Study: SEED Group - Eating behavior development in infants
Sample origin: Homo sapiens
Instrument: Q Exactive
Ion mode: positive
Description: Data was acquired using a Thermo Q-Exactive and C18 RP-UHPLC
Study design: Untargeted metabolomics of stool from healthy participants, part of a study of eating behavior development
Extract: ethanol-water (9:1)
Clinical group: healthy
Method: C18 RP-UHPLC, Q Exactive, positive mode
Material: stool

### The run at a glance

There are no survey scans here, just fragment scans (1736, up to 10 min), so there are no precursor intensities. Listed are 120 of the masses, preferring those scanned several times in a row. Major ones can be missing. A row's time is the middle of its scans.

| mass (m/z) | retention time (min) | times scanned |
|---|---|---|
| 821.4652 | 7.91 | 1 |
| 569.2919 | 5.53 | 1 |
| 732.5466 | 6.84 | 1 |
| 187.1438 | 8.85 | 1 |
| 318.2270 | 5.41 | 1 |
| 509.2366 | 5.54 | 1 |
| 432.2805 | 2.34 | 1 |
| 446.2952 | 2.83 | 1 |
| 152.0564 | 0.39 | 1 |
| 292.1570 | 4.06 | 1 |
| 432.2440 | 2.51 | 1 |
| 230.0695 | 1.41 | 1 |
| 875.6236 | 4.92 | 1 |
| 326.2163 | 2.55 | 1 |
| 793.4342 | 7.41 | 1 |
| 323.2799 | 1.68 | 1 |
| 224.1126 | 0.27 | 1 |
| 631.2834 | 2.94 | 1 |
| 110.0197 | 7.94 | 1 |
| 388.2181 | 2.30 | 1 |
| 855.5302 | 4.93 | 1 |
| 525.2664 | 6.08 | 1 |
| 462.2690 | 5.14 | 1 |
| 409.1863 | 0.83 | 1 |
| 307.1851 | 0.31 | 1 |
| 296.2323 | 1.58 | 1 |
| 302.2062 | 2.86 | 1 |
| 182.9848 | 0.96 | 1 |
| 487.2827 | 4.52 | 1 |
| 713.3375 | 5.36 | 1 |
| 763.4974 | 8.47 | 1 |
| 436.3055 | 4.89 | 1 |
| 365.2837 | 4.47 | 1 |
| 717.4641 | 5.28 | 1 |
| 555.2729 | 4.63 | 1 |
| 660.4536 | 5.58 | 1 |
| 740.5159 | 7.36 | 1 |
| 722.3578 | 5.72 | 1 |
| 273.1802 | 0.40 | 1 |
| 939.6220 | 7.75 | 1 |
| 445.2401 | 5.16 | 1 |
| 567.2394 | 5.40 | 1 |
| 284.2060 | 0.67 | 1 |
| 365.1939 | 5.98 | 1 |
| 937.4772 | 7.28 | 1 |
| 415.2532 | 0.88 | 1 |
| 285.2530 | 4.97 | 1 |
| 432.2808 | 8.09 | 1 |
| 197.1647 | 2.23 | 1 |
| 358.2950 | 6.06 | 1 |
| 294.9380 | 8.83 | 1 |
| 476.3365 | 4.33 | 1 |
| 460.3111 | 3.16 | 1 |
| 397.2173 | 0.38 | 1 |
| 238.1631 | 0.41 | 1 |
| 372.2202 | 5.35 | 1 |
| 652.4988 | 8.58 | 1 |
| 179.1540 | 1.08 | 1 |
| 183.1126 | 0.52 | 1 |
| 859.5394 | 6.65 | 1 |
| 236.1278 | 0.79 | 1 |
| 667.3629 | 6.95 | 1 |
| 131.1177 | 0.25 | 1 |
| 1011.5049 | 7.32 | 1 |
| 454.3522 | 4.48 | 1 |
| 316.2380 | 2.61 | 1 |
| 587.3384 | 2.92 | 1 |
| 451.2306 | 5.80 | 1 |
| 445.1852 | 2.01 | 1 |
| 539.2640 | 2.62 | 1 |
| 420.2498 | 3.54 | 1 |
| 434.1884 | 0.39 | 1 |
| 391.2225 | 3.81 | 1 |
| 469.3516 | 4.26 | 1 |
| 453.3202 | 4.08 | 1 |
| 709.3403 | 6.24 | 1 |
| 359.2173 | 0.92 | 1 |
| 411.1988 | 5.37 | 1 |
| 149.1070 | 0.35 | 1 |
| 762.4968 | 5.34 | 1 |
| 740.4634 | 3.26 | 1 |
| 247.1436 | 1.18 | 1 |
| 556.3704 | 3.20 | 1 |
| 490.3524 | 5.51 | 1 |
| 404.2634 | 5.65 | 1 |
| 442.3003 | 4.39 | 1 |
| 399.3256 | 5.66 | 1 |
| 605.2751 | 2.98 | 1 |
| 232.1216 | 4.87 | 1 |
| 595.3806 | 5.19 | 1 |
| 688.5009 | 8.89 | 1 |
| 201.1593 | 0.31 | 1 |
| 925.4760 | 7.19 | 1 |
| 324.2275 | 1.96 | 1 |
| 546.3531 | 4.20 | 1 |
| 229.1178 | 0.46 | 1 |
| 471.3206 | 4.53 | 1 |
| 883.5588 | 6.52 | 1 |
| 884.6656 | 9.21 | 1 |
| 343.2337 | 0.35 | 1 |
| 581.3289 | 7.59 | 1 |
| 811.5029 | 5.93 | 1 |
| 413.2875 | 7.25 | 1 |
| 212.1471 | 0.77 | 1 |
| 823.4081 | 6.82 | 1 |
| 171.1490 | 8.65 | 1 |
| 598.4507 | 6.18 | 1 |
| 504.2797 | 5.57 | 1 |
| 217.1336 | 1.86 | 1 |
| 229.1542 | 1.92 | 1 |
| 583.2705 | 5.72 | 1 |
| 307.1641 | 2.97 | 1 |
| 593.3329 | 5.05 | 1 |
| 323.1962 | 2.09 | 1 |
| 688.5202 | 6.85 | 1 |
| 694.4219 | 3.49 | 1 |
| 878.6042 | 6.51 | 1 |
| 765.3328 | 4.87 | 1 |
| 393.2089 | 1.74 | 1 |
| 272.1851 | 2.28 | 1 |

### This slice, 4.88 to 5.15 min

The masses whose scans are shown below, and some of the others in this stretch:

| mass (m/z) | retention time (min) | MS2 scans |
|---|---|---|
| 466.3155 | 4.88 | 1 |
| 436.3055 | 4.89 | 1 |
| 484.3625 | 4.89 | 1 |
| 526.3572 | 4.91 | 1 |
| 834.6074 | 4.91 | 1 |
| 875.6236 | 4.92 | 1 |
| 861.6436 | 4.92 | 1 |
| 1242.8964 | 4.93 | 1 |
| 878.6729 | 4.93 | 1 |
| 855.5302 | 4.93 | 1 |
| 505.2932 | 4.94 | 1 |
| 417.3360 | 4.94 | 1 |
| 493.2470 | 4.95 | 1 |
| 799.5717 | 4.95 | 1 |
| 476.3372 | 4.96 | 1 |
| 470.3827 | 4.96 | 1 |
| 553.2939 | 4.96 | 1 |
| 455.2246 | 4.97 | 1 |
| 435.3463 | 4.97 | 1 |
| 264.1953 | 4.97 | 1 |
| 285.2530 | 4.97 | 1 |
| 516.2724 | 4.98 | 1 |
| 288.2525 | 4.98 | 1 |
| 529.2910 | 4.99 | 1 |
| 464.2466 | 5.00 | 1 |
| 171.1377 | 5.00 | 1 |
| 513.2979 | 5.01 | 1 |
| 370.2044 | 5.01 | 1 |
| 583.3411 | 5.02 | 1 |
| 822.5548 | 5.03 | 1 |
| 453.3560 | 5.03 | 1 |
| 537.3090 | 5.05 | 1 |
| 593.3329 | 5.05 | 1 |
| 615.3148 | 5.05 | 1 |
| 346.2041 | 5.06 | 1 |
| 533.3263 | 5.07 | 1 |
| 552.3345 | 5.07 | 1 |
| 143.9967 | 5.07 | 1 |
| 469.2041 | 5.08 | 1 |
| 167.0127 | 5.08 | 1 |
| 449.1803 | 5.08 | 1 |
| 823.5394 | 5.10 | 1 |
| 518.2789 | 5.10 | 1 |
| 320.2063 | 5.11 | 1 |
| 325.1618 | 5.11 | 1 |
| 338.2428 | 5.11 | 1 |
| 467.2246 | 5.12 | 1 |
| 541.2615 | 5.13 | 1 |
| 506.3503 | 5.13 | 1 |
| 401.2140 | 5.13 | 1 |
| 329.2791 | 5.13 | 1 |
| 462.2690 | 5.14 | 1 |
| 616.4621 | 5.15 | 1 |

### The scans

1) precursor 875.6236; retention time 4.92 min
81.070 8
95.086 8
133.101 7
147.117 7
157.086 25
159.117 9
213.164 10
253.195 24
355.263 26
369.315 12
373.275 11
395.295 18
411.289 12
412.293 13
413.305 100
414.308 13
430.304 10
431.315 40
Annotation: Fragments with one fitting formula: 159.117 C12H15+, 157.086 C8H13O3+, 147.117 C11H15+, 95.086 C7H11+, 81.070 C6H9+. Formula: undetermined. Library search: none.

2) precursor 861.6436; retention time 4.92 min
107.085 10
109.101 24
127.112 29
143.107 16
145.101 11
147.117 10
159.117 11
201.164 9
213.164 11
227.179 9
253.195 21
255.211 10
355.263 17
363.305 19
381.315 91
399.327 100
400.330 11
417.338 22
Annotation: Fragments with one fitting formula: 159.117 C12H15+, 147.117 C11H15+, 145.101 C11H13+, 143.107 C8H15O2+, 127.112 C8H15O+, 109.101 C8H13+, 107.085 C8H11+. Formula: undetermined. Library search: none.

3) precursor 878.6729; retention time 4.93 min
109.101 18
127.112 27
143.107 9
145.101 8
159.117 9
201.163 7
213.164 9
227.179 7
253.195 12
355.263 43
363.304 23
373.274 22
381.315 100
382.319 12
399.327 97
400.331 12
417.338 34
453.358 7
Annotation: Fragments with one fitting formula: 159.117 C12H15+, 145.101 C11H13+, 143.107 C8H15O2+, 127.112 C8H15O+, 109.101 C8H13+. Formula: undetermined. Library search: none.

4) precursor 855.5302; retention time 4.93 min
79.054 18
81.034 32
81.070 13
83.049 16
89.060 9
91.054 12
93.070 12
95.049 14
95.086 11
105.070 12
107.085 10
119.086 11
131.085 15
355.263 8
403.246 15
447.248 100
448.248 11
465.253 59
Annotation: Fragments with one fitting formula: 131.085 C10H11+, 119.086 C9H11+, 107.085 C8H11+, 105.070 C8H9+, 95.086 C7H11+, 95.049 C6H7O+, 93.070 C7H9+, 91.054 C7H7+, 89.060 C4H9O2+, 83.049 C5H7O+, 81.070 C6H9+, 81.034 C5H5O+, 79.054 C6H7+. Formula: undetermined. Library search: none.

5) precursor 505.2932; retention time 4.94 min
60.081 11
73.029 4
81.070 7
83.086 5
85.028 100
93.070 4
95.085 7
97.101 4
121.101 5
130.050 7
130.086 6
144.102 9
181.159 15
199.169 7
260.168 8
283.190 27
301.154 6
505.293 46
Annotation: Fragments with one fitting formula: 144.102 C7H14NO2+, 130.086 C6H12NO2+, 130.050 C5H8NO3+, 121.101 C9H13+, 95.085 C7H11+, 85.028 C4H5O2+, 81.070 C6H9+, 60.081 C3H10N+. Commonly read as 85.028 (the acylcarnitine marker), though other structures fit. Ranked ion formulas (unconfirmed): C24H45N2O7S+ 0.33. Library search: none.

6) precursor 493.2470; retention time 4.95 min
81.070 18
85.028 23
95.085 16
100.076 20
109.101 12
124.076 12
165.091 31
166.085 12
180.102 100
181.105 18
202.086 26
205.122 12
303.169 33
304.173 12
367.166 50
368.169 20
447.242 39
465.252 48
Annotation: Mass differences fit CO to 465.252, CH2O2 to 447.242. Fragments with one fitting formula: 165.091 C10H13O2+, 124.076 C7H10NO+, 109.101 C8H13+, 100.076 C5H10NO+, 95.085 C7H11+, 85.028 C4H5O2+, 81.070 C6H9+. Ranked ion formulas (unconfirmed): C24H37N4O5S+ 0.46. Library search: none.

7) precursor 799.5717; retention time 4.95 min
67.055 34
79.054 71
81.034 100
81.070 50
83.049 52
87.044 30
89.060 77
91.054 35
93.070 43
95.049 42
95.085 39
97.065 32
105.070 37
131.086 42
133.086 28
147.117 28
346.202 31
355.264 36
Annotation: Composition C48H79O9+; not identified further. Another ion of the same compound would help confirm this.
Annotated peaks:
- 355.264 C24H35O2+
- 147.117 C11H15+
- 131.086 C10H11+
- 105.070 C8H9+
- 97.065 C6H9O+
- 95.085 C7H11+
- 95.049 C6H7O+
- 93.070 C7H9+
- 91.054 C7H7+
- 87.044 C4H7O2+
- 83.049 C5H7O+
- 81.070 C6H9+
- 81.034 C5H5O+
- 79.054 C6H7+
- 67.055 C5H7+

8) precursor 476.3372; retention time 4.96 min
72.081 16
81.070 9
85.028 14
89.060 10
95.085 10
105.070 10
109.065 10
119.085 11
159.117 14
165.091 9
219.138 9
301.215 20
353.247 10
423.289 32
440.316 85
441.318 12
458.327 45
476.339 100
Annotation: Composition C28H46NO5+; not identified further.
Annotated peaks:
- 476.339 C28H46NO5+ precursor
- 458.327 C28H44NO4+ (loss of H2O)
- 440.316 C28H42NO3+ (loss of 2 H2O)
- 423.289 C28H39O3+ (loss of 2 H2O + NH3)
- 301.215 C20H29O2+ (loss of C8H17NO3)
- 219.138 C14H19O2+
- 165.091 C10H13O2+
- 159.117 C12H15+
- 119.085 C9H11+
- 109.065 C7H9O+
- 105.070 C8H9+
- 95.085 C7H11+
- 85.028 C4H5O2+
- 81.070 C6H9+
- 72.081 C4H10N+

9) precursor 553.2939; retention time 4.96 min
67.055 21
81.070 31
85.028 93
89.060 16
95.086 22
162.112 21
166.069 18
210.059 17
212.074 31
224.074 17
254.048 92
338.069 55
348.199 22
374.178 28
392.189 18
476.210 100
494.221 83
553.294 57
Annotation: Mass differences fit C3H9N to 494.221. Ranked ion formulas (unconfirmed): C28H45N2O7S+ 0.63. Under C28H45N2O7S+: peaks explained: 494.221 C25H36NO7S+, 476.210 C25H34NO6S+, 392.189 C21H30NO4S+, 374.178 C21H28NO3S+, 348.199 C20H30NO2S+, 338.069 C15H16NO6S+, 254.048 C11H12NO4S+, 224.074 C11H14NO2S+, 212.074 C10H14NO2S+, 210.059 C10H12NO2S+, 166.069 C9H12NS+, 162.112 C7H16NO3+, 95.086 C7H11+, 85.028 C4H5O2+, 81.070 C6H9+, 67.055 C5H7+. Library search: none.

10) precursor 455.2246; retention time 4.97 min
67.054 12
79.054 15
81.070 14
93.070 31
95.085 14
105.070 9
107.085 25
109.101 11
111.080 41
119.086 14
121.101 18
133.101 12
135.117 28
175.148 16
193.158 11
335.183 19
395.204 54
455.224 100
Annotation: C21H36NaO9+; most likely C21H36O9 as [M+Na]+. No structure assigned.
Annotated peaks:
- 455.224 C21H36NaO9+ precursor
- 395.204 C19H32NaO7+ (loss of C2H4O2)
- 335.183 C17H28NaO5+ (loss of C4H8O4)
- 193.158 C13H21O+
- 175.148 C13H19+
- 135.117 C10H15+
- 121.101 C9H13+
- 119.086 C9H11+
- 111.080 C7H11O+
- 109.101 C8H13+
- 107.085 C8H11+
- 105.070 C8H9+
- 95.085 C7H11+
- 93.070 C7H9+
- 81.070 C6H9+
- 79.054 C6H7+
- 67.054 C5H7+

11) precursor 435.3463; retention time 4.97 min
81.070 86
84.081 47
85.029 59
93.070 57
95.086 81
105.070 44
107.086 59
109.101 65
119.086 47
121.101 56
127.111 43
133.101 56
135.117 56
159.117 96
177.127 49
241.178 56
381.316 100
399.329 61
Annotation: Fragments with one fitting formula: 159.117 C12H15+, 135.117 C10H15+, 127.111 C8H15O+, 121.101 C9H13+, 119.086 C9H11+, 109.101 C8H13+, 107.086 C8H11+, 105.070 C8H9+, 95.086 C7H11+, 93.070 C7H9+, 85.029 C4H5O2+, 84.081 C5H10N+, 81.070 C6H9+. Commonly read as 84.081 (lysine or pipecolate immonium), though other structures fit. Formula: undetermined. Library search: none.

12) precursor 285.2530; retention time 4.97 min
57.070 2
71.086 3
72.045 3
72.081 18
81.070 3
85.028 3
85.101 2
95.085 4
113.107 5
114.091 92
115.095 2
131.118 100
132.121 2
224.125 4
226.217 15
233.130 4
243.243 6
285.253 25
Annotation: C16H33N2O2+; most likely C16H32N2O2 as [M+H]+. No structure assigned.
Chance of each structure for C16H32N2O2 [M+H]+:
- CCCCCCCCCC(=O)NCCCCNC(C)=O (in silico) (0.20)
- none of these (0.80)
Annotated peaks:
- 285.253 C16H33N2O2+ precursor
- 243.243 C14H31N2O+ (loss of C2H2O)
- 226.217 C14H28NO+ (loss of C2H5NO)
- 131.118 C6H15N2O+ (loss of C10H18O)
- 114.091 C6H12NO+ (loss of C10H21NO)
- 113.107 C6H13N2+ (loss of C10H20O2)
- 72.081 C4H10N+

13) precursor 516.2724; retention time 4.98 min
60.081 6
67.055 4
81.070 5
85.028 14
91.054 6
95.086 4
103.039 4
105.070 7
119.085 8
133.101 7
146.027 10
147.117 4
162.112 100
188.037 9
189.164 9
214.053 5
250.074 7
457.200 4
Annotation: Tentative composition C27H43NNaO5S+. Another ion of the same compound would help confirm this.
Annotated peaks:
- 250.074 C9H16NO5S+
- 214.053 C9H12NO3S+
- 189.164 C14H21+
- 188.037 C7H10NO3S+
- 162.112 C7H16NO3+
- 146.027 C5H8NO2S+
- 119.085 C9H11+
- 105.070 C8H9+
- 95.086 C7H11+
- 91.054 C7H7+
- 85.028 C4H5O2+
- 81.070 C6H9+
- 60.081 C3H10N+

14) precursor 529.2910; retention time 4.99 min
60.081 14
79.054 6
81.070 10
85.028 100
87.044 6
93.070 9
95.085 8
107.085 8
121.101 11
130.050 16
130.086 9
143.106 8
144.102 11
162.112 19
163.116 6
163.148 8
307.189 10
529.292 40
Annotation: Fragments with one fitting formula: 163.148 C12H19+, 162.112 C7H16NO3+, 144.102 C7H14NO2+, 143.106 C8H15O2+, 130.086 C6H12NO2+, 130.050 C5H8NO3+, 121.101 C9H13+, 107.085 C8H11+, 95.085 C7H11+, 93.070 C7H9+, 87.044 C4H7O2+, 85.028 C4H5O2+, 81.070 C6H9+, 79.054 C6H7+, 60.081 C3H10N+. Commonly read as 85.028 (the acylcarnitine marker), though other structures fit. Ranked ion formulas (unconfirmed): C29H41N2O7+ 0.16. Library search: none.

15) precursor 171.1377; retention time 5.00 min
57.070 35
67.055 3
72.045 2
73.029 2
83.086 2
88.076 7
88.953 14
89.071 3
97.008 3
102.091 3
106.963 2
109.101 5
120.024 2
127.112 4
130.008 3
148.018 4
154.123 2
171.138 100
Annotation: [M+H-H2O]+ of C10H20O3; a weak lead is 2-hydroxyethyl octanoate, CCCCCCCC(=O)OCCO or something close to it.
Chance of each structure for C10H20O3 [M+H-H2O]+:
- 2-hydroxyethyl octanoate, CCCCCCCC(=O)OCCO (0.36)
- none of these (0.64)
Annotated peaks:
- 171.138 C10H19O2+ precursor
- 127.112 C8H15O+ (loss of C2H4O)
- 109.101 C8H13+ (loss of C2H6O2)
- 83.086 C6H11+ (loss of C4H8O2)
- 73.029 C3H5O2+ (loss of C7H14)
- 67.055 C5H7+ (loss of C5H12O2)
- 57.070 C4H9+ (loss of C6H10O2)

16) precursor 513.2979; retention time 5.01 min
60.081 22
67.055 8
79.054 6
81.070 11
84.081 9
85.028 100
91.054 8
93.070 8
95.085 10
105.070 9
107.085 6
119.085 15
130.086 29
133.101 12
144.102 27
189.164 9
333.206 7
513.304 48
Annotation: Fragments with one fitting formula: 144.102 C7H14NO2+, 130.086 C6H12NO2+, 119.085 C9H11+, 107.085 C8H11+, 105.070 C8H9+, 95.085 C7H11+, 93.070 C7H9+, 91.054 C7H7+, 85.028 C4H5O2+, 84.081 C5H10N+, 81.070 C6H9+, 79.054 C6H7+, 67.055 C5H7+, 60.081 C3H10N+. Commonly read as 85.028 (the acylcarnitine marker), though other structures fit. Ranked ion formulas (unconfirmed): C26H45N2O6S+ 0.24. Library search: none.

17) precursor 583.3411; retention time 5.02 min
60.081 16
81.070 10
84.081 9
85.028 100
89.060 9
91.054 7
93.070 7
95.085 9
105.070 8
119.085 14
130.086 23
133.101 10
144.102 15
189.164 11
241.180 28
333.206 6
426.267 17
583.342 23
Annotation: Fragments with one fitting formula: 144.102 C7H14NO2+, 130.086 C6H12NO2+, 119.085 C9H11+, 105.070 C8H9+, 95.085 C7H11+, 93.070 C7H9+, 91.054 C7H7+, 89.060 C4H9O2+, 85.028 C4H5O2+, 84.081 C5H10N+, 81.070 C6H9+, 60.081 C3H10N+. Commonly read as 85.028 (the acylcarnitine marker), though other structures fit. Ranked ion formulas (unconfirmed): C30H51N2O7S+ 0.21. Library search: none.

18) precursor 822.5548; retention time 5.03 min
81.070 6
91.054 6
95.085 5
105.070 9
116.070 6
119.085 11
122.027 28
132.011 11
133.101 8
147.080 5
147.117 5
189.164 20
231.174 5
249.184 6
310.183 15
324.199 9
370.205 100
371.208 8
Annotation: Fragments with one fitting formula: 147.117 C11H15+, 119.085 C9H11+, 116.070 C5H10NO2+, 105.070 C8H9+, 95.085 C7H11+, 91.054 C7H7+, 81.070 C6H9+. Formula: undetermined. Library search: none.

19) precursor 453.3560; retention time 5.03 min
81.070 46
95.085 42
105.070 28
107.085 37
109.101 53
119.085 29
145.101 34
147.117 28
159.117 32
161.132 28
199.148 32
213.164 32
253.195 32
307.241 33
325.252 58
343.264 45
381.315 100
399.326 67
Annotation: Mass differences fit 3 H2O to 399.326. Fragments with one fitting formula: 161.132 C12H17+, 159.117 C12H15+, 147.117 C11H15+, 145.101 C11H13+, 119.085 C9H11+, 109.101 C8H13+, 107.085 C8H11+, 105.070 C8H9+, 95.085 C7H11+, 81.070 C6H9+. Formula: undetermined. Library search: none.

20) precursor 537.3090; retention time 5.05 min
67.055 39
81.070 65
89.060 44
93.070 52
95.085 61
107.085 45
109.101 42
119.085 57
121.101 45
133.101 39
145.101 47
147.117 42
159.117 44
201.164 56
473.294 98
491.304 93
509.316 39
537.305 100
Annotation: Mass differences fit CO to 509.316, CH2O2 to 491.304, CH2O2 + H2O to 473.294. Fragments with one fitting formula: 159.117 C12H15+, 147.117 C11H15+, 145.101 C11H13+, 121.101 C9H13+, 119.085 C9H11+, 109.101 C8H13+, 107.085 C8H11+, 95.085 C7H11+, 93.070 C7H9+, 89.060 C4H9O2+, 81.070 C6H9+, 67.055 C5H7+. Commonly read as 89.060 (polyethylene glycol unit), though other structures fit. Formula: undetermined. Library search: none.

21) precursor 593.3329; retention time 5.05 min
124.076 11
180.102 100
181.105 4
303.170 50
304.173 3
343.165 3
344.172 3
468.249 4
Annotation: Likely Urobilinogen, CCC1=C(C)C(Cc2[nH]c(Cc3[nH]c(CC4NC(=O)C(C)=C4CC)c(C)c3CCC(=O)O)c(CCC(=O)O)c2C)NC1=O (C33H44N4O6, [M+H]+).
Chance of each structure for C33H44N4O6 [M+H]+:
- Urobilinogen, CCC1=C(C)C(Cc2[nH]c(Cc3[nH]c(CC4NC(=O)C(C)=C4CC)c(C)c3CCC(=O)O)c(CCC(=O)O)c2C)NC1=O (0.70)
- CCC1=C(C)C(Cc2[nH]c(Cc3[nH]c(CC4NC(=O)C(CC)=C4C)c(C)c3CCC(=O)O)c(CCC(=O)O)c2C)NC1=O (0.06)
- none of these (0.24)
Annotated peaks:
- 303.170 C17H23N2O3+
- 180.102 C10H14NO2+
- 124.076 C7H10NO+

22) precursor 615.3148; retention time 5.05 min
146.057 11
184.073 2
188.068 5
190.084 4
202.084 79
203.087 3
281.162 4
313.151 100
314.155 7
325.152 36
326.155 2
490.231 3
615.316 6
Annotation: Appears at about the same time as scan 21, and together they fit one molecule, C33H44N4O6, as [M+H]+ there and [M+Na]+ here. Likely Urobilinogen, CCC1=C(C)C(Cc2[nH]c(Cc3[nH]c(CC4NC(=O)C(C)=C4CC)c(C)c3CCC(=O)O)c(CCC(=O)O)c2C)NC1=O (C33H44N4O6, [M+Na]+). Likely class: Tetrapyrroles and derivatives.
Chance of each structure for C33H44N4O6 [M+Na]+:
- Urobilinogen, CCC1=C(C)C(Cc2[nH]c(Cc3[nH]c(CC4NC(=O)C(C)=C4CC)c(C)c3CCC(=O)O)c(CCC(=O)O)c2C)NC1=O (0.74)
- CCC1=C(C)C(Cc2[nH]c(Cc3[nH]c(CC4NC(=O)C(CC)=C4C)c(C)c3CCC(=O)O)c(CCC(=O)O)c2C)NC1=O (0.08)
- none of these (0.18)
Annotated peaks:
- 615.316 C33H44N4NaO6+ precursor
- 325.152 C17H22N2NaO3+
- 202.084 C10H13NNaO2+
- 190.084 C9H13NNaO2+
- 188.068 C9H11NNaO2+
- 146.057 C7H9NNaO+

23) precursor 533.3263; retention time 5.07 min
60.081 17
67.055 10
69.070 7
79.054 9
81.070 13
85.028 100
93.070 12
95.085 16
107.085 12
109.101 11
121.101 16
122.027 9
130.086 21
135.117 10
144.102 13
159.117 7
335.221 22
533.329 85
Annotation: Fragments with one fitting formula: 159.117 C12H15+, 144.102 C7H14NO2+, 135.117 C10H15+, 130.086 C6H12NO2+, 121.101 C9H13+, 109.101 C8H13+, 107.085 C8H11+, 95.085 C7H11+, 93.070 C7H9+, 85.028 C4H5O2+, 81.070 C6H9+, 79.054 C6H7+, 69.070 C5H9+, 67.055 C5H7+, 60.081 C3H10N+. Commonly read as 85.028 (the acylcarnitine marker), though other structures fit. Ranked ion formulas (unconfirmed): C26H49N2O7S+ 0.13. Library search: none.

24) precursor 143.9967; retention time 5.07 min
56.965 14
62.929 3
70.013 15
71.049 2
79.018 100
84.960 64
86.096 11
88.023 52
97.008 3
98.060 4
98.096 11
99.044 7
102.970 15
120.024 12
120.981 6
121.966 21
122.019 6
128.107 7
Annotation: Fragments with one fitting formula: 79.018 C5H3O+. Formula: undetermined. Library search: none.

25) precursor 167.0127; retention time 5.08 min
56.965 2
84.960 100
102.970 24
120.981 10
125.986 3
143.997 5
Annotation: Reads as inorganic or metal-containing ion.

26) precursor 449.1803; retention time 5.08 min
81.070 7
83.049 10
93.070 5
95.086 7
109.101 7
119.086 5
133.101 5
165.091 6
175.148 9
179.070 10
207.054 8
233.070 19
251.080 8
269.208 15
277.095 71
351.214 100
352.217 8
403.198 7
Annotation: Fragments with one fitting formula: 165.091 C10H13O2+, 119.086 C9H11+, 109.101 C8H13+, 95.086 C7H11+, 83.049 C5H7O+, 81.070 C6H9+. Formula: undetermined. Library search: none.

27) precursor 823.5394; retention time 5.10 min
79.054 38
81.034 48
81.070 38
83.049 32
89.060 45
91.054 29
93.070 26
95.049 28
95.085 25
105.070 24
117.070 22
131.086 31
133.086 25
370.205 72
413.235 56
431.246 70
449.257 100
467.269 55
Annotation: Fragments with one fitting formula: 131.086 C10H11+, 117.070 C9H9+, 105.070 C8H9+, 95.085 C7H11+, 95.049 C6H7O+, 93.070 C7H9+, 91.054 C7H7+, 89.060 C4H9O2+, 83.049 C5H7O+, 81.070 C6H9+, 81.034 C5H5O+, 79.054 C6H7+. Commonly read as 91.054 (benzyl or tropylium), 89.060 (polyethylene glycol unit), though other structures fit. Formula: undetermined. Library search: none.

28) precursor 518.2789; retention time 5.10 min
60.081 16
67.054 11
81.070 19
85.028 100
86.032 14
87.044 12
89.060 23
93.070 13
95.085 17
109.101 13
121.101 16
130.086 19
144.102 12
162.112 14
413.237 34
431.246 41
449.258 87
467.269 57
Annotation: Fragments with one fitting formula: 162.112 C7H16NO3+, 144.102 C7H14NO2+, 130.086 C6H12NO2+, 121.101 C9H13+, 109.101 C8H13+, 95.085 C7H11+, 93.070 C7H9+, 89.060 C4H9O2+, 87.044 C4H7O2+, 85.028 C4H5O2+, 81.070 C6H9+, 67.054 C5H7+, 60.081 C3H10N+. Commonly read as 89.060 (polyethylene glycol unit), 85.028 (the acylcarnitine marker), though other structures fit. Formula: undetermined. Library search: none.

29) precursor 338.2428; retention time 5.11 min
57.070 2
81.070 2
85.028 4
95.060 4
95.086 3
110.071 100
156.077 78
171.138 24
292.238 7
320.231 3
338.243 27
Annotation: [M+H]+ of C18H31N3O3; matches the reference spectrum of CCCCCCCCCCCC(=O)NC(Cc1c[nH]cn1)C(=O)O. Could also be His-C12:0.
Annotated peaks:
- 338.243 C18H32N3O3+ precursor
- 292.238 C17H30N3O+ (loss of CH2O2)
- 156.077 C6H10N3O2+ (loss of C12H22O)
- 110.071 C5H8N3+
- 95.086 C7H11+
- 95.060 C5H7N2+
- 81.070 C6H9+
- 57.070 C4H9+

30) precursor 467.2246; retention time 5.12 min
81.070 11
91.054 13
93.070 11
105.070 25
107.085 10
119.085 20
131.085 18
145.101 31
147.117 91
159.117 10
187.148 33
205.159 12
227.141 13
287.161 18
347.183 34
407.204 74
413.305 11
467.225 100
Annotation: C22H36NaO9+; most likely C22H36O9 as [M+Na]+. No structure assigned.
Annotated peaks:
- 467.225 C22H36NaO9+ precursor
- 407.204 C20H32NaO7+ (loss of C2H4O2)
- 347.183 C18H28NaO5+ (loss of C4H8O4)
- 287.161 C16H24NaO3+ (loss of C6H12O6)
- 227.141 C14H20NaO+
- 205.159 C14H21O+
- 187.148 C14H19+
- 159.117 C12H15+
- 147.117 C11H15+
- 145.101 C11H13+
- 131.085 C10H11+
- 119.085 C9H11+
- 107.085 C8H11+
- 105.070 C8H9+
- 93.070 C7H9+
- 91.054 C7H7+
- 81.070 C6H9+

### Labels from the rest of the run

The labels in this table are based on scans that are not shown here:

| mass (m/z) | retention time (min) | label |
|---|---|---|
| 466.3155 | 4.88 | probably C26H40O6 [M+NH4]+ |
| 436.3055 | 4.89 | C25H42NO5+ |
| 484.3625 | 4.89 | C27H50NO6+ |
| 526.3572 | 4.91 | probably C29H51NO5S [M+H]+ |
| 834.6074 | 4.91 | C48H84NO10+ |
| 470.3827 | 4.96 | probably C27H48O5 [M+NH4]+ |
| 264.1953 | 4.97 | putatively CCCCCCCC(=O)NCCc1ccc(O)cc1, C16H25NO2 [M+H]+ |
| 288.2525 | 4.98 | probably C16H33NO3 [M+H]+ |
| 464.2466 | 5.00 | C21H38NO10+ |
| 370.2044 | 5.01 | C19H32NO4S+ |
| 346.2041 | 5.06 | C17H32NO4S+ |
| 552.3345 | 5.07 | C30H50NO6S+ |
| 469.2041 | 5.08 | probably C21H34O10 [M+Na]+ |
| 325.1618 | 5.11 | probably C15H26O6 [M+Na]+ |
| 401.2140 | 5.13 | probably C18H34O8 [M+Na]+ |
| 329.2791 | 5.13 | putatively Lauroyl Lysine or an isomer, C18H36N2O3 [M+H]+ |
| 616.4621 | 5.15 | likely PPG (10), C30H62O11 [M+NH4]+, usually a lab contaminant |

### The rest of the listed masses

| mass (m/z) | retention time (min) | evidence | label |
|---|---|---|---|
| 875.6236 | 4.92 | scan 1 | unlabelled |
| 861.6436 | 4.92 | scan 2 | unlabelled |
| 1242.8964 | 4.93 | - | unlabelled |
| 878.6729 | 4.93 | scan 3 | unlabelled |
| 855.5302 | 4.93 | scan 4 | unlabelled |
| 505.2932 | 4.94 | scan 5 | unlabelled |
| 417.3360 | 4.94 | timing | probably [M+H-2H2O]+ of the molecule that gives 470.3827 (C27H48O5) |
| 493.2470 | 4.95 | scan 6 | unlabelled |
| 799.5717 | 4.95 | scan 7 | probably C48H79O9+ |
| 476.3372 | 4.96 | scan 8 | C28H46NO5+ |
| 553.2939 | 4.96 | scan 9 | unlabelled |
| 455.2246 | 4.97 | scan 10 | probably C21H36O9 [M+Na]+ |
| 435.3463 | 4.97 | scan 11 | unlabelled |
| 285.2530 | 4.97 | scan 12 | probably C16H32N2O2 [M+H]+ |
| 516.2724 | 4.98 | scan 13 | tentatively C27H43NNaO5S+ |
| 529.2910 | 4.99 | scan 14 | unlabelled |
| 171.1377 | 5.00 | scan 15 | tentatively 2-hydroxyethyl octanoate or an isomer, C10H20O3 [M+H-H2O]+ |
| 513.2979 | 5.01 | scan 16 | unlabelled |
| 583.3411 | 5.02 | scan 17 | unlabelled |
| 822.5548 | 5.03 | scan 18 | unlabelled |
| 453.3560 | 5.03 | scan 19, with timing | probably [M+H]+ of the molecule that gives 470.3827 (C27H48O5) |
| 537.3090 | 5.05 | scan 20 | unlabelled |
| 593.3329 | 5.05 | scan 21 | likely Urobilinogen, C33H44N4O6 [M+H]+ |
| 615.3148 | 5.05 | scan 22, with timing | probably [M+Na]+ of the molecule that gives 593.3329 (likely Urobilinogen) |
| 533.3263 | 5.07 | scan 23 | unlabelled |
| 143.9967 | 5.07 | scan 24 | unlabelled |
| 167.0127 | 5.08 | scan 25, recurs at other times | probably an inorganic or metal-containing ion (perhaps background, or a peak's tail) |
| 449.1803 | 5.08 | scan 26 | unlabelled |
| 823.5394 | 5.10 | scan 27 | unlabelled |
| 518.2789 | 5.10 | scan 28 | unlabelled |
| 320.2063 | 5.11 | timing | probably [M+NH4]+ of the molecule that gives 325.1618 (C15H26O6) |
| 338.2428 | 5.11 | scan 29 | putatively CCCCCCCCCCCC(=O)NC(Cc1c[nH]cn1)C(=O)O or an isomer, C18H31N3O3 [M+H]+ |
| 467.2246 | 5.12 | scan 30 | probably C22H36O9 [M+Na]+ |
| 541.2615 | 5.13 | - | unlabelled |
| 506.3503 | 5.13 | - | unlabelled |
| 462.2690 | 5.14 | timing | probably [M+NH4]+ of the molecule that gives 467.2246 (C22H36O9) |

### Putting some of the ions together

- At 4.96 min, 3 masses probably come from one molecule, C27H48O5: 470.3827 [M+NH4]+, 453.3560 [M+H]+ and 417.3360 [M+H-2H2O]+.
- At 5.05 min, 2 masses probably come from one molecule, likely Urobilinogen (C33H44N4O6): 593.3329 [M+H]+ and 615.3148 [M+Na]+.
- At 5.11 min, 2 masses probably come from one molecule, C15H26O6: 325.1618 [M+Na]+ and 320.2063 [M+NH4]+.
- At 5.12 min, 2 masses probably come from one molecule, C22H36O9: 467.2246 [M+Na]+ and 462.2690 [M+NH4]+.